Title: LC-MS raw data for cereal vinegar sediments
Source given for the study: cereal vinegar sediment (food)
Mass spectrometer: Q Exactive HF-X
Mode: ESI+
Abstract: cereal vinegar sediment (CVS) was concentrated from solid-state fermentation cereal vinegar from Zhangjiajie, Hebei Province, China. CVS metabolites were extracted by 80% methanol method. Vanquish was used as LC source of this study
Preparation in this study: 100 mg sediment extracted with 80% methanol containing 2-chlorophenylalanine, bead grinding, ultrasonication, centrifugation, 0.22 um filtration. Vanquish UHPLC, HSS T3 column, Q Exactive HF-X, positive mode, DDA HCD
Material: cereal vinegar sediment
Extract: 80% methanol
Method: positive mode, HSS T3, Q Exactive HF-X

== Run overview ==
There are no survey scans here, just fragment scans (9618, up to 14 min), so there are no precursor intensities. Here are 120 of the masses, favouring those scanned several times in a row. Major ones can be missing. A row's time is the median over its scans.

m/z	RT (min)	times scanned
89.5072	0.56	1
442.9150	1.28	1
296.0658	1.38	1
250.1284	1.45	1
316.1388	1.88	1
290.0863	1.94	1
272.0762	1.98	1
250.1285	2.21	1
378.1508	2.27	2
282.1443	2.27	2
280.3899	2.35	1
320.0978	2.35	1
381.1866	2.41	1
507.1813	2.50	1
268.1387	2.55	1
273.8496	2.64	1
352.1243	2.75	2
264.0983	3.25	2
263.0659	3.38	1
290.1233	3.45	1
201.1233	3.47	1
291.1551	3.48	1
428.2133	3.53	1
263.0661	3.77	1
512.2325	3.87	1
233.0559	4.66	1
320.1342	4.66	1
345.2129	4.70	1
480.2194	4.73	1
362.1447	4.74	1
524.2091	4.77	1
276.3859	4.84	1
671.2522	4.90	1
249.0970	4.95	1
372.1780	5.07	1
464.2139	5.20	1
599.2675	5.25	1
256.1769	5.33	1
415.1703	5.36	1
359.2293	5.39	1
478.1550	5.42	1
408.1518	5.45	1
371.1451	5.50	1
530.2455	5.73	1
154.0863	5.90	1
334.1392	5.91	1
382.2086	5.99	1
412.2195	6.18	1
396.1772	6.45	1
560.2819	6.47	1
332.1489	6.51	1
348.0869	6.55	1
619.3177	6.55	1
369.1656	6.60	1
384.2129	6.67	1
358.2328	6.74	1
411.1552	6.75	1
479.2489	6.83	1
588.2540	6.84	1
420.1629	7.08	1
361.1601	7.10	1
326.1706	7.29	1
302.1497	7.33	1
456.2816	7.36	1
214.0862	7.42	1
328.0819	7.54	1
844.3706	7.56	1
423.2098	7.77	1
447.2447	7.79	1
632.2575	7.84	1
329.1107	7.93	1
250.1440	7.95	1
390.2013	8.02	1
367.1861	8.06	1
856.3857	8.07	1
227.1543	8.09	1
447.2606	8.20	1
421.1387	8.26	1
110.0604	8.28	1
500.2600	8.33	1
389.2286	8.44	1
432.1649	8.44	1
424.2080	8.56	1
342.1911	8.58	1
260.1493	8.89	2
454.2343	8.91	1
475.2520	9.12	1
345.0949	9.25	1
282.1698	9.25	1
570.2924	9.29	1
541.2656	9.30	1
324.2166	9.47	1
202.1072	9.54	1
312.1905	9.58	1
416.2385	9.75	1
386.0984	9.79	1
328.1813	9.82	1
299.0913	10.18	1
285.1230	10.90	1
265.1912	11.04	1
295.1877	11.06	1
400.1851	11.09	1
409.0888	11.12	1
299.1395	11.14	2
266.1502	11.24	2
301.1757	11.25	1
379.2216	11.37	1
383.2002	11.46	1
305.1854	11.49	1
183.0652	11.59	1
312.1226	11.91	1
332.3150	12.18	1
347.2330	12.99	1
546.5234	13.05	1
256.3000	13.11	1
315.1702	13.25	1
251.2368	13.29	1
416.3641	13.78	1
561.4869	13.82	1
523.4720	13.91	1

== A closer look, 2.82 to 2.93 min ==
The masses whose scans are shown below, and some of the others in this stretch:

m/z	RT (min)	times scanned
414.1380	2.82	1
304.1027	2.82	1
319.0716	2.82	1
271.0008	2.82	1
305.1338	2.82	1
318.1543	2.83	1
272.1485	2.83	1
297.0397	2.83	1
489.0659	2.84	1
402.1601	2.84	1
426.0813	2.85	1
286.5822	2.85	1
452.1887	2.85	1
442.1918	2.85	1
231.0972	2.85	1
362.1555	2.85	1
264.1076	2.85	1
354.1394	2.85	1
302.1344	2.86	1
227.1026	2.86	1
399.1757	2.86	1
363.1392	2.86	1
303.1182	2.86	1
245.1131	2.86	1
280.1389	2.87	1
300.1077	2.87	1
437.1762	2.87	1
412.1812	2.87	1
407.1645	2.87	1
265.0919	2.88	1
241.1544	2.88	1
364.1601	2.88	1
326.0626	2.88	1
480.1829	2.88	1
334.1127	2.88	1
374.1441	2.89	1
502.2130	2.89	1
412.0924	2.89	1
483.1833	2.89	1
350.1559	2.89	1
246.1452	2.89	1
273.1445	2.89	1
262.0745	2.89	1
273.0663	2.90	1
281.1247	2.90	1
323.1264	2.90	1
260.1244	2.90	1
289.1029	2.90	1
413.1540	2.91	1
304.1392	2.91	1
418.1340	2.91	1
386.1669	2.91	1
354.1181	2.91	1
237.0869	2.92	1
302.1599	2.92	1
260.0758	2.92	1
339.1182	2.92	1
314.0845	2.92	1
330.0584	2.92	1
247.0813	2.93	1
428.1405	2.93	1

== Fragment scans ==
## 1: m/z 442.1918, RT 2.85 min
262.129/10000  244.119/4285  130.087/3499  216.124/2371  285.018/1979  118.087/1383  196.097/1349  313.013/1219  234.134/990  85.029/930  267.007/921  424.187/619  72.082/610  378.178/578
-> C17H32NO12+; most likely C17H31NO12 as [M+H]+. No structure assigned.
Assigned peaks: 378.178 C16H28NO9+ loss of CH2O2 + H2O; 262.129 C11H20NO6+; 244.119 C11H18NO5+; 234.134 C10H20NO5+; 216.124 C10H18NO4+; 196.097 C10H14NO3+; 130.087 C6H12NO2+; 118.087 C5H12NO2+; 85.029 C4H5O2+; 72.082 C4H10N+

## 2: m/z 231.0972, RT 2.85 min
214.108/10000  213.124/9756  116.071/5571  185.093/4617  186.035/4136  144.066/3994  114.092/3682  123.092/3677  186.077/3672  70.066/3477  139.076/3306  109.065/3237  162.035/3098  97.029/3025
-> C9H15N2O5+; most likely C9H14N2O5 as [M+H]+. No structure assigned.
Assigned peaks: 186.077 C8H12NO4+ loss of CH3NO; 185.093 C8H13N2O3+ loss of CH2O2; 144.066 C6H10NO3+ loss of C3H5NO2; 139.076 C8H11O2+ loss of CH4N2O3; 123.092 C7H11N2+; 116.071 C5H10NO2+; 114.092 C6H12NO+; 109.065 C7H9O+; 97.029 C5H5O2+; 70.066 C4H8N+

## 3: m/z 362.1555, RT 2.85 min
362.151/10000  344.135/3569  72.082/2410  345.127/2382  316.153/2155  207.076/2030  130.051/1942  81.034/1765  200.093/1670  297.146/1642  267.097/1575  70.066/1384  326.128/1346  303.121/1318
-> Low-mass fragments fit 130.051 C5H8NO3+, 81.034 C5H5O+, 72.082 C4H10N+, 70.066 C4H8N+.

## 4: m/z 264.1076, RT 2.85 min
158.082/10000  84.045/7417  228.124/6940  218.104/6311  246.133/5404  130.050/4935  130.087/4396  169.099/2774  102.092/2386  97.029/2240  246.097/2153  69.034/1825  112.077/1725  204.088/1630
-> C10H18NO7+; most likely C10H17NO7 as [M+H]+. No structure assigned.
Assigned peaks: 218.104 C9H16NO5+ loss of CH2O2; 204.088 C8H14NO5+ loss of C2H4O2; 158.082 C7H12NO3+; 130.087 C6H12NO2+; 130.050 C5H8NO3+; 112.077 C6H10NO+; 102.092 C5H12NO+; 97.029 C5H5O2+; 84.045 C4H6NO+; 69.034 C4H5O+

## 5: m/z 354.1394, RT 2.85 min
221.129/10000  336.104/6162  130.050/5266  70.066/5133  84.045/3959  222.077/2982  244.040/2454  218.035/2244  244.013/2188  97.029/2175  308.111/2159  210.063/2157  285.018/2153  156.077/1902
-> Best ion formula, uncertain: C13H24NO10+.

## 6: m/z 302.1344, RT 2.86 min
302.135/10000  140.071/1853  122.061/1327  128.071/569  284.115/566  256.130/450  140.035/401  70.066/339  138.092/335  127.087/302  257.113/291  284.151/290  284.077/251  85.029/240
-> C12H20N3O6+; most likely C12H19N3O6 as [M+H]+. No structure assigned.
Assigned peaks: 302.135 precursor; 256.130 C11H18N3O4+ loss of CH2O2; 140.071 C7H10NO2+; 140.035 C6H6NO3+; 138.092 C8H12NO+; 128.071 C6H10NO2+; 127.087 C6H11N2O+; 122.061 C7H8NO+; 85.029 C4H5O2+; 70.066 C4H8N+

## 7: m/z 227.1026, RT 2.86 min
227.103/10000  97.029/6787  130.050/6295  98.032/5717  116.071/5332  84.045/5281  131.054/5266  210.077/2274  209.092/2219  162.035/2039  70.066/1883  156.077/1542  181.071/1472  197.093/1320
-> C10H15N2O4+; most likely C10H14N2O4 as [M+H]+. No structure assigned. Likely class: Carboxylic acids and derivatives.
Assigned peaks: 227.103 precursor; 210.077 C10H12NO4+ loss of NH3; 197.093 C9H13N2O3+ loss of CH2O; 130.050 C5H8NO3+ loss of C5H7NO; 116.071 C5H10NO2+; 97.029 C5H5O2+; 84.045 C4H6NO+; 70.066 C4H8N+

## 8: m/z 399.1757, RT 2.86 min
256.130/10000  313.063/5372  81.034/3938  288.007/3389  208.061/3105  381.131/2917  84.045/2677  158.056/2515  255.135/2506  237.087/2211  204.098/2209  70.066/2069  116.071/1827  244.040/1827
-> Low-mass fragments fit 116.071 C5H10NO2+, 84.045 C4H6NO+, 81.034 C5H5O+, 70.066 C4H8N+.

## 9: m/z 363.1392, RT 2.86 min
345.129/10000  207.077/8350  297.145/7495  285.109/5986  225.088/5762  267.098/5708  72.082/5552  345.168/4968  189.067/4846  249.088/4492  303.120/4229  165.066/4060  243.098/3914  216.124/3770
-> C14H23N2O9+; most likely C14H22N2O9 as [M+H]+. No structure assigned. Likely class: Diazines.
Assigned peaks: 303.120 C12H19N2O7+ loss of C2H4O2; 285.109 C12H17N2O6+ loss of C2H6O3; 267.098 C12H15N2O5+; 249.088 C12H13N2O4+; 243.098 C10H15N2O5+; 225.088 C10H13N2O4+; 216.124 C10H18NO4+; 189.067 C10H9N2O2+; 165.066 C8H9N2O2+; 72.082 C4H10N+

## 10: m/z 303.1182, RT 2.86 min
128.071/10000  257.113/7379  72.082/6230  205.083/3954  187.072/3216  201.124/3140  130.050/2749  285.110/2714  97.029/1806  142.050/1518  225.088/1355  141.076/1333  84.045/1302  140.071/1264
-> C12H19N2O7+; most likely C12H18N2O7 as [M+H]+. No structure assigned. Likely class: Carboxylic acids and derivatives.
Assigned peaks: 285.110 C12H17N2O6+ loss of H2O; 225.088 C10H13N2O4+ loss of C2H6O3; 205.083 C7H13N2O5+ loss of C5H6O2; 201.124 C9H17N2O3+; 187.072 C7H11N2O4+; 142.050 C6H8NO3+; 140.071 C7H10NO2+; 130.050 C5H8NO3+; 128.071 C6H10NO2+; 97.029 C5H5O2+; 84.045 C4H6NO+; 72.082 C4H10N+

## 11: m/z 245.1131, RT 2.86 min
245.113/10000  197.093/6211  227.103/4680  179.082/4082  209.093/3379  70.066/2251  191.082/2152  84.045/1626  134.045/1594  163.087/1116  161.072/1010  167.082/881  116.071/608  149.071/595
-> Ion formula C10H17N2O5+; adduct and structure open.
Assigned peaks: 245.113 precursor; 227.103 C10H15N2O4+ loss of H2O; 209.093 C10H13N2O3+ loss of 2 H2O; 197.093 C9H13N2O3+ loss of CH4O2; 191.082 C10H11N2O2+ loss of 3 H2O; 179.082 C9H11N2O2+; 167.082 C8H11N2O2+ loss of C2H6O3; 163.087 C9H11N2O+; 161.072 C9H9N2O+; 149.071 C8H9N2O+; 134.045 C4H8NO4+; 116.071 C5H10NO2+; 84.045 C4H6NO+; 70.066 C4H8N+

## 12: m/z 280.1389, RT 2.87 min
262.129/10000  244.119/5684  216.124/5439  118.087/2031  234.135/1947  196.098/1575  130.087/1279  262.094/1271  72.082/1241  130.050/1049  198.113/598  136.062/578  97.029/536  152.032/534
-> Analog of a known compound (CC(C)CC(NC(C=O)C(O)C(O)C(O)CO)C(=O)O); mass difference -14.0157, -CH2. Likely C11H21NO7, observed as [M+H]+. The scaffold is a hypothesis.
Assigned peaks: 262.129 C11H20NO6+ loss of H2O; 244.119 C11H18NO5+ loss of 2 H2O; 234.135 C10H20NO5+ loss of CH2O2; 216.124 C10H18NO4+ loss of CH2O2 + H2O; 198.113 C10H16NO3+; 196.098 C10H14NO3+; 130.050 C5H8NO3+; 118.087 C5H12NO2+; 97.029 C5H5O2+; 72.082 C4H10N+

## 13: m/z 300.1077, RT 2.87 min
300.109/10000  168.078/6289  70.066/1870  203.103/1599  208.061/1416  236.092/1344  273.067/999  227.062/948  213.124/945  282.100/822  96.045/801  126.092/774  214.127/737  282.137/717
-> Best ion formula, uncertain: C13H18NO7+. Another ion of the same compound would help confirm this.
Assigned peaks: 300.109 precursor; 236.092 C12H14NO4+ loss of CH2O2 + H2O; 208.061 C10H10NO4+ loss of C3H8O3; 168.078 C9H12O3+•; 126.092 C7H12NO+; 96.045 C5H6NO+; 70.066 C4H8N+

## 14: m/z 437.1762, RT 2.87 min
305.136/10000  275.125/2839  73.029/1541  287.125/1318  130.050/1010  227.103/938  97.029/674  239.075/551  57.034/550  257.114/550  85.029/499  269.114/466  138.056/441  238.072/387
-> C17H29N2O11+; most likely C17H28N2O11 as [M+H]+. No structure assigned.
Assigned peaks: 305.136 C12H21N2O7+; 287.125 C12H19N2O6+; 275.125 C11H19N2O6+; 269.114 C12H17N2O5+; 257.114 C11H17N2O5+; 227.103 C10H15N2O4+; 138.056 C7H8NO2+; 130.050 C5H8NO3+; 97.029 C5H5O2+; 85.029 C4H5O2+; 73.029 C3H5O2+; 57.034 C3H5O+

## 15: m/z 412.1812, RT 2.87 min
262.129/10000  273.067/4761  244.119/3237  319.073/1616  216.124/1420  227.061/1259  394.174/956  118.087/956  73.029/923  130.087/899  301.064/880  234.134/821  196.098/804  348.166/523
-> C16H30NO11+; most likely C16H29NO11 as [M+H]+. No structure assigned. Likely class: Carboxylic acids and derivatives.
Assigned peaks: 394.174 C16H28NO10+ loss of H2O; 348.166 C15H26NO8+ loss of CH2O2 + H2O; 262.129 C11H20NO6+; 244.119 C11H18NO5+; 234.134 C10H20NO5+; 216.124 C10H18NO4+; 196.098 C10H14NO3+; 130.087 C6H12NO2+; 118.087 C5H12NO2+; 73.029 C3H5O2+

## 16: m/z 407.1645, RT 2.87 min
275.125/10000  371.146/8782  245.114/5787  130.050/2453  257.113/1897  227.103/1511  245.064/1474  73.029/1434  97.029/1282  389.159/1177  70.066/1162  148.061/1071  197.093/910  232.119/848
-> C16H27N2O10+; most likely C16H26N2O10 as [M+H]+. No structure assigned.
Assigned peaks: 371.146 C16H23N2O8+ loss of 2 H2O; 275.125 C11H19N2O6+; 245.114 C10H17N2O5+; 232.119 C10H18NO5+; 227.103 C10H15N2O4+; 197.093 C9H13N2O3+; 148.061 C5H10NO4+; 130.050 C5H8NO3+; 97.029 C5H5O2+; 73.029 C3H5O2+; 70.066 C4H8N+

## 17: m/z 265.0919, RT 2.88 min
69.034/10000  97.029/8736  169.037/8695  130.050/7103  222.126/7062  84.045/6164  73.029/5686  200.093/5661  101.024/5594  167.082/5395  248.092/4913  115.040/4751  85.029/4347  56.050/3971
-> Mass differences fit C6H12O6 to 85.029. Low-mass fragments fit 167.082 C8H11N2O2+, 115.040 C5H7O3+, 101.024 C4H5O3+, 97.029 C5H5O2+, 85.029 C4H5O2+, 84.045 C4H6NO+, 69.034 C4H5O+.

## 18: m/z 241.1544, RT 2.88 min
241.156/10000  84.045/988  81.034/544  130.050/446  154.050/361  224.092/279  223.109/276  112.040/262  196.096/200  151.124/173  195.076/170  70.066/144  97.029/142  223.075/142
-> Best ion formula, uncertain: C12H21N2O3+. Another ion of the same compound would help confirm this.
Assigned peaks: 241.156 precursor; 154.050 C7H8NO3+ loss of C5H13N; 151.124 C9H15N2+ loss of C3H6O3; 130.050 C5H8NO3+; 112.040 C5H6NO2+; 97.029 C5H5O2+; 84.045 C4H6NO+; 81.034 C5H5O+; 70.066 C4H8N+

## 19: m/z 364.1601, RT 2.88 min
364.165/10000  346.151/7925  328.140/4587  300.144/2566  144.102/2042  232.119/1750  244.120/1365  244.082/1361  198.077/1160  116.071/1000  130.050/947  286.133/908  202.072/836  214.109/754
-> Mass differences fit H2O to 346.151, 2 H2O to 328.140, C5H8O4 to 232.119. Low-mass fragments fit 144.102 C7H14NO2+, 130.050 C5H8NO3+, 116.071 C5H10NO2+.

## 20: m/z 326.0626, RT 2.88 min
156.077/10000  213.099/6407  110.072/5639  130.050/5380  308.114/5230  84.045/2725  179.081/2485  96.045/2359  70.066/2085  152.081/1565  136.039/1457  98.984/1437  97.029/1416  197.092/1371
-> Low-mass fragments fit 156.077 C6H10N3O2+, 130.050 C5H8NO3+, 110.072 C5H8N3+, 97.029 C5H5O2+, 96.045 C5H6NO+, 84.045 C4H6NO+, 70.066 C4H8N+.

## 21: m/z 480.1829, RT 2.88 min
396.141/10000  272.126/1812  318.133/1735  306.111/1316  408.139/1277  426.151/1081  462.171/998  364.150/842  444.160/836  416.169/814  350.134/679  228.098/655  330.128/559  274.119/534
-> C18H30N3O12+; most likely C18H29N3O12 as [M+H]+. No structure assigned.
Assigned peaks: 426.151 C18H24N3O9+ loss of 3 H2O; 416.169 C17H26N3O9+ loss of CH2O2 + H2O; 408.139 C15H24N2O11+•; 396.141 C17H22N3O8+; 318.133 C14H22O8+•; 306.111 C16H18O6+•; 272.126 C11H18N3O5+; 228.098 C9H14N3O4+

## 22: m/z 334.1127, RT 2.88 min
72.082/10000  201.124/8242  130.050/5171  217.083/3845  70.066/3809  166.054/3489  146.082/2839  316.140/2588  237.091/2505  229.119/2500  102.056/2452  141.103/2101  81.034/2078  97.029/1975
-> Ion formula C13H20NO9+; adduct and structure open. Another ion of the same compound would help confirm this.
Assigned peaks: 146.082 C6H12NO3+; 130.050 C5H8NO3+; 102.056 C4H8NO2+; 97.029 C5H5O2+; 81.034 C5H5O+; 72.082 C4H10N+; 70.066 C4H8N+

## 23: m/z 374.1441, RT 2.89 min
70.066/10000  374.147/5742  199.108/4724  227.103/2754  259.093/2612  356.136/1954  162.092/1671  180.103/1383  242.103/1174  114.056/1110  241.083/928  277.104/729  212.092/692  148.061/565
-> Best ion formula, uncertain: C16H24NO9+. A better scan would help confirm this.
Assigned peaks: 374.147 precursor; 356.136 C16H22NO8+ loss of H2O; 242.103 C11H16NO5+; 212.092 C10H14NO4+; 180.103 C10H14NO2+; 162.092 C10H12NO+; 148.061 C5H10NO4+; 114.056 C5H8NO2+; 70.066 C4H8N+

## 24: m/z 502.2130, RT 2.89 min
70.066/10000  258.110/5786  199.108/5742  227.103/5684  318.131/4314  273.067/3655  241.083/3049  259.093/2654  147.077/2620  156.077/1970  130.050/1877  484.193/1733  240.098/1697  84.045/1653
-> C20H32N5O10+; most likely C20H31N5O10 as [M+H]+. No structure assigned.
Assigned peaks: 318.131 C12H20N3O7+; 273.067 C17H9N2O2+; 259.093 C10H15N2O6+; 258.110 C10H16N3O5+; 241.083 C10H13N2O5+; 240.098 C10H14N3O4+; 227.103 C10H15N2O4+; 199.108 C9H15N2O3+; 156.077 C6H10N3O2+; 147.077 C5H11N2O3+; 130.050 C5H8NO3+; 84.045 C4H6NO+; 70.066 C4H8N+

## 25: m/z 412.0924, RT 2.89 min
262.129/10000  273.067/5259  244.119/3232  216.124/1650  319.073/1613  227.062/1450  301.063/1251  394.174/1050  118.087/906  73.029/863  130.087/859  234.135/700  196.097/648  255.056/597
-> Low-mass fragments fit 130.087 C6H12NO2+, 118.087 C5H12NO2+, 73.029 C3H5O2+. Ranked ion formulas (unconfirmed): C14H24NO9P2+, score 0.09.

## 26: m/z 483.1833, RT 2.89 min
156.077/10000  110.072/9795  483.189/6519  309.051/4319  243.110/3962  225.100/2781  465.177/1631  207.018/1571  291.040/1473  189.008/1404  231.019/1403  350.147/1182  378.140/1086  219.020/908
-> Low-mass fragments fit 156.077 C6H10N3O2+, 110.072 C5H8N3+.

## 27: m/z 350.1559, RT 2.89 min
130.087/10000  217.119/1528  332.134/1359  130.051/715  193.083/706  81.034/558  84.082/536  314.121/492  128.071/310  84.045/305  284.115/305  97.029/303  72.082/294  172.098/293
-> Best ion formula, uncertain: C13H24N3O8+.
Assigned peaks: 217.119 C9H17N2O4+; 193.083 C6H13N2O5+; 130.087 C6H12NO2+; 130.051 C5H8NO3+; 84.082 C5H10N+; 81.034 C5H5O+

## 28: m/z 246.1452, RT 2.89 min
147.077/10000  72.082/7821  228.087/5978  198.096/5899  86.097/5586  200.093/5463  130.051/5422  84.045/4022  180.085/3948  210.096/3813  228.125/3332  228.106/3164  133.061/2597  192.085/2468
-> Low-mass fragments fit 147.077 C5H11N2O3+, 130.051 C5H8NO3+, 86.097 C5H12N+, 84.045 C4H6NO+, 72.082 C4H10N+.

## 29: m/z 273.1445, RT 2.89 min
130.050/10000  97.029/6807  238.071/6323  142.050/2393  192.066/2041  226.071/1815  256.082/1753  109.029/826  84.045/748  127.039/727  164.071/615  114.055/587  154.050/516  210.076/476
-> Ion formula C12H21N2O5+; adduct and structure open. Another ion of the same compound would help confirm this.
Assigned peaks: 210.076 C10H12NO4+; 192.066 C10H10NO3+; 164.071 C9H10NO2+; 154.050 C7H8NO3+; 142.050 C6H8NO3+; 130.050 C5H8NO3+; 127.039 C6H7O3+; 114.055 C5H8NO2+; 109.029 C6H5O2+; 97.029 C5H5O2+; 84.045 C4H6NO+

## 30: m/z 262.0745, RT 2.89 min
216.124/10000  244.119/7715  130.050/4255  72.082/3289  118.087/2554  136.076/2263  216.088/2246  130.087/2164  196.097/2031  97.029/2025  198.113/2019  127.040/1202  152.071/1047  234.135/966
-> Low-mass fragments fit 136.076 C8H10NO+, 130.087 C6H12NO2+, 130.050 C5H8NO3+, 127.040 C6H7O3+, 118.087 C5H12NO2+, 97.029 C5H5O2+, 72.082 C4H10N+.

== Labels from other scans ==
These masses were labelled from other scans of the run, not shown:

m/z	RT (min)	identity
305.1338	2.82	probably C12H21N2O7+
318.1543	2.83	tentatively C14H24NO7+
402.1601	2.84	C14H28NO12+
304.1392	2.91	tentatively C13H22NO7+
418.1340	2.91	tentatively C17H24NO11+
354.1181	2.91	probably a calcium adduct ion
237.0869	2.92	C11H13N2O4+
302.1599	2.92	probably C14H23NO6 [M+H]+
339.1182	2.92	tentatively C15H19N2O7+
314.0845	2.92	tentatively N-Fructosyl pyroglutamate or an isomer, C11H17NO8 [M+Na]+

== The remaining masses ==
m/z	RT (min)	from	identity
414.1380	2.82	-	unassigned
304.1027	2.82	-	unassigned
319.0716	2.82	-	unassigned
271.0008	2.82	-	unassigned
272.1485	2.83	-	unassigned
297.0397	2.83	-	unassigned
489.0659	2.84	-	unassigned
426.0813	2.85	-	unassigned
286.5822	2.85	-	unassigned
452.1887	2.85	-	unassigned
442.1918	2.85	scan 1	probably C17H31NO12 [M+H]+
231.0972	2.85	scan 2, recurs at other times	probably C9H14N2O5 [M+H]+ (perhaps background, or a peak's tail)
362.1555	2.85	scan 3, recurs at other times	unassigned (perhaps background, or a peak's tail)
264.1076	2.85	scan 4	probably C10H17NO7 [M+H]+
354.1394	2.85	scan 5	tentatively C13H24NO10+
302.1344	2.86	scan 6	probably C12H19N3O6 [M+H]+
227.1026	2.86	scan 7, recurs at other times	probably C10H14N2O4 [M+H]+ (perhaps background, or a peak's tail)
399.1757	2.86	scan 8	unassigned
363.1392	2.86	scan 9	probably C14H22N2O9 [M+H]+
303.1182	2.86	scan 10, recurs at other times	probably C12H18N2O7 [M+H]+ (perhaps background, or a peak's tail)
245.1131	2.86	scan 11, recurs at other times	C10H17N2O5+ (perhaps background, or a peak's tail)
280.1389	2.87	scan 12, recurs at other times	probably C11H21NO7 [M+H]+ (perhaps background, or a peak's tail)
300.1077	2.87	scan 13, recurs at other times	tentatively C13H18NO7+ (perhaps background, or a peak's tail)
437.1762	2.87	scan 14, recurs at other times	probably C17H28N2O11 [M+H]+ (perhaps background, or a peak's tail)
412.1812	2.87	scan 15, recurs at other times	probably C16H29NO11 [M+H]+ (perhaps background, or a peak's tail)
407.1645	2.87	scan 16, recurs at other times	probably C16H26N2O10 [M+H]+ (perhaps background, or a peak's tail)
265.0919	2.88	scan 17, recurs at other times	unassigned (perhaps background, or a peak's tail)
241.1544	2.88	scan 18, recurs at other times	tentatively C12H21N2O3+ (perhaps background, or a peak's tail)
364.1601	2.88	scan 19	unassigned
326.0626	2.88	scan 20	unassigned
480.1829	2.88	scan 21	probably C18H29N3O12 [M+H]+
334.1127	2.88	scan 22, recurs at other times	probably C13H20NO9+ (perhaps background, or a peak's tail)
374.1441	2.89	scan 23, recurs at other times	tentatively C16H24NO9+ (perhaps background, or a peak's tail)
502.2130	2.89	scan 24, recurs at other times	probably C20H31N5O10 [M+H]+ (perhaps background, or a peak's tail)
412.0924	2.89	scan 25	unassigned
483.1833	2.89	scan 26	unassigned
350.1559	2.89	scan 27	tentatively C13H24N3O8+
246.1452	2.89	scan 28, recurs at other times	unassigned (perhaps background, or a peak's tail)
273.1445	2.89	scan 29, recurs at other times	probably C12H21N2O5+ (perhaps background, or a peak's tail)
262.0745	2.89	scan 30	unassigned
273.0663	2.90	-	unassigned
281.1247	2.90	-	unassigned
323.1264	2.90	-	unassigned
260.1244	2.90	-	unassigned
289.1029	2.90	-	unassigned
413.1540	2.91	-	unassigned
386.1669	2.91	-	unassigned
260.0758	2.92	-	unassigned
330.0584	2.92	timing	probably [M+K]+ of the molecule that gives 314.0845 (tentatively N-Fructosyl pyroglutamate or an isomer)
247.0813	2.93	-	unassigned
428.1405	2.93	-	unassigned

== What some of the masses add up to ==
- At 2.92 min, 2 masses probably come from one molecule, tentatively N-Fructosyl pyroglutamate or an isomer (C11H17NO8): 314.0845 [M+Na]+ and 330.0584 [M+K]+.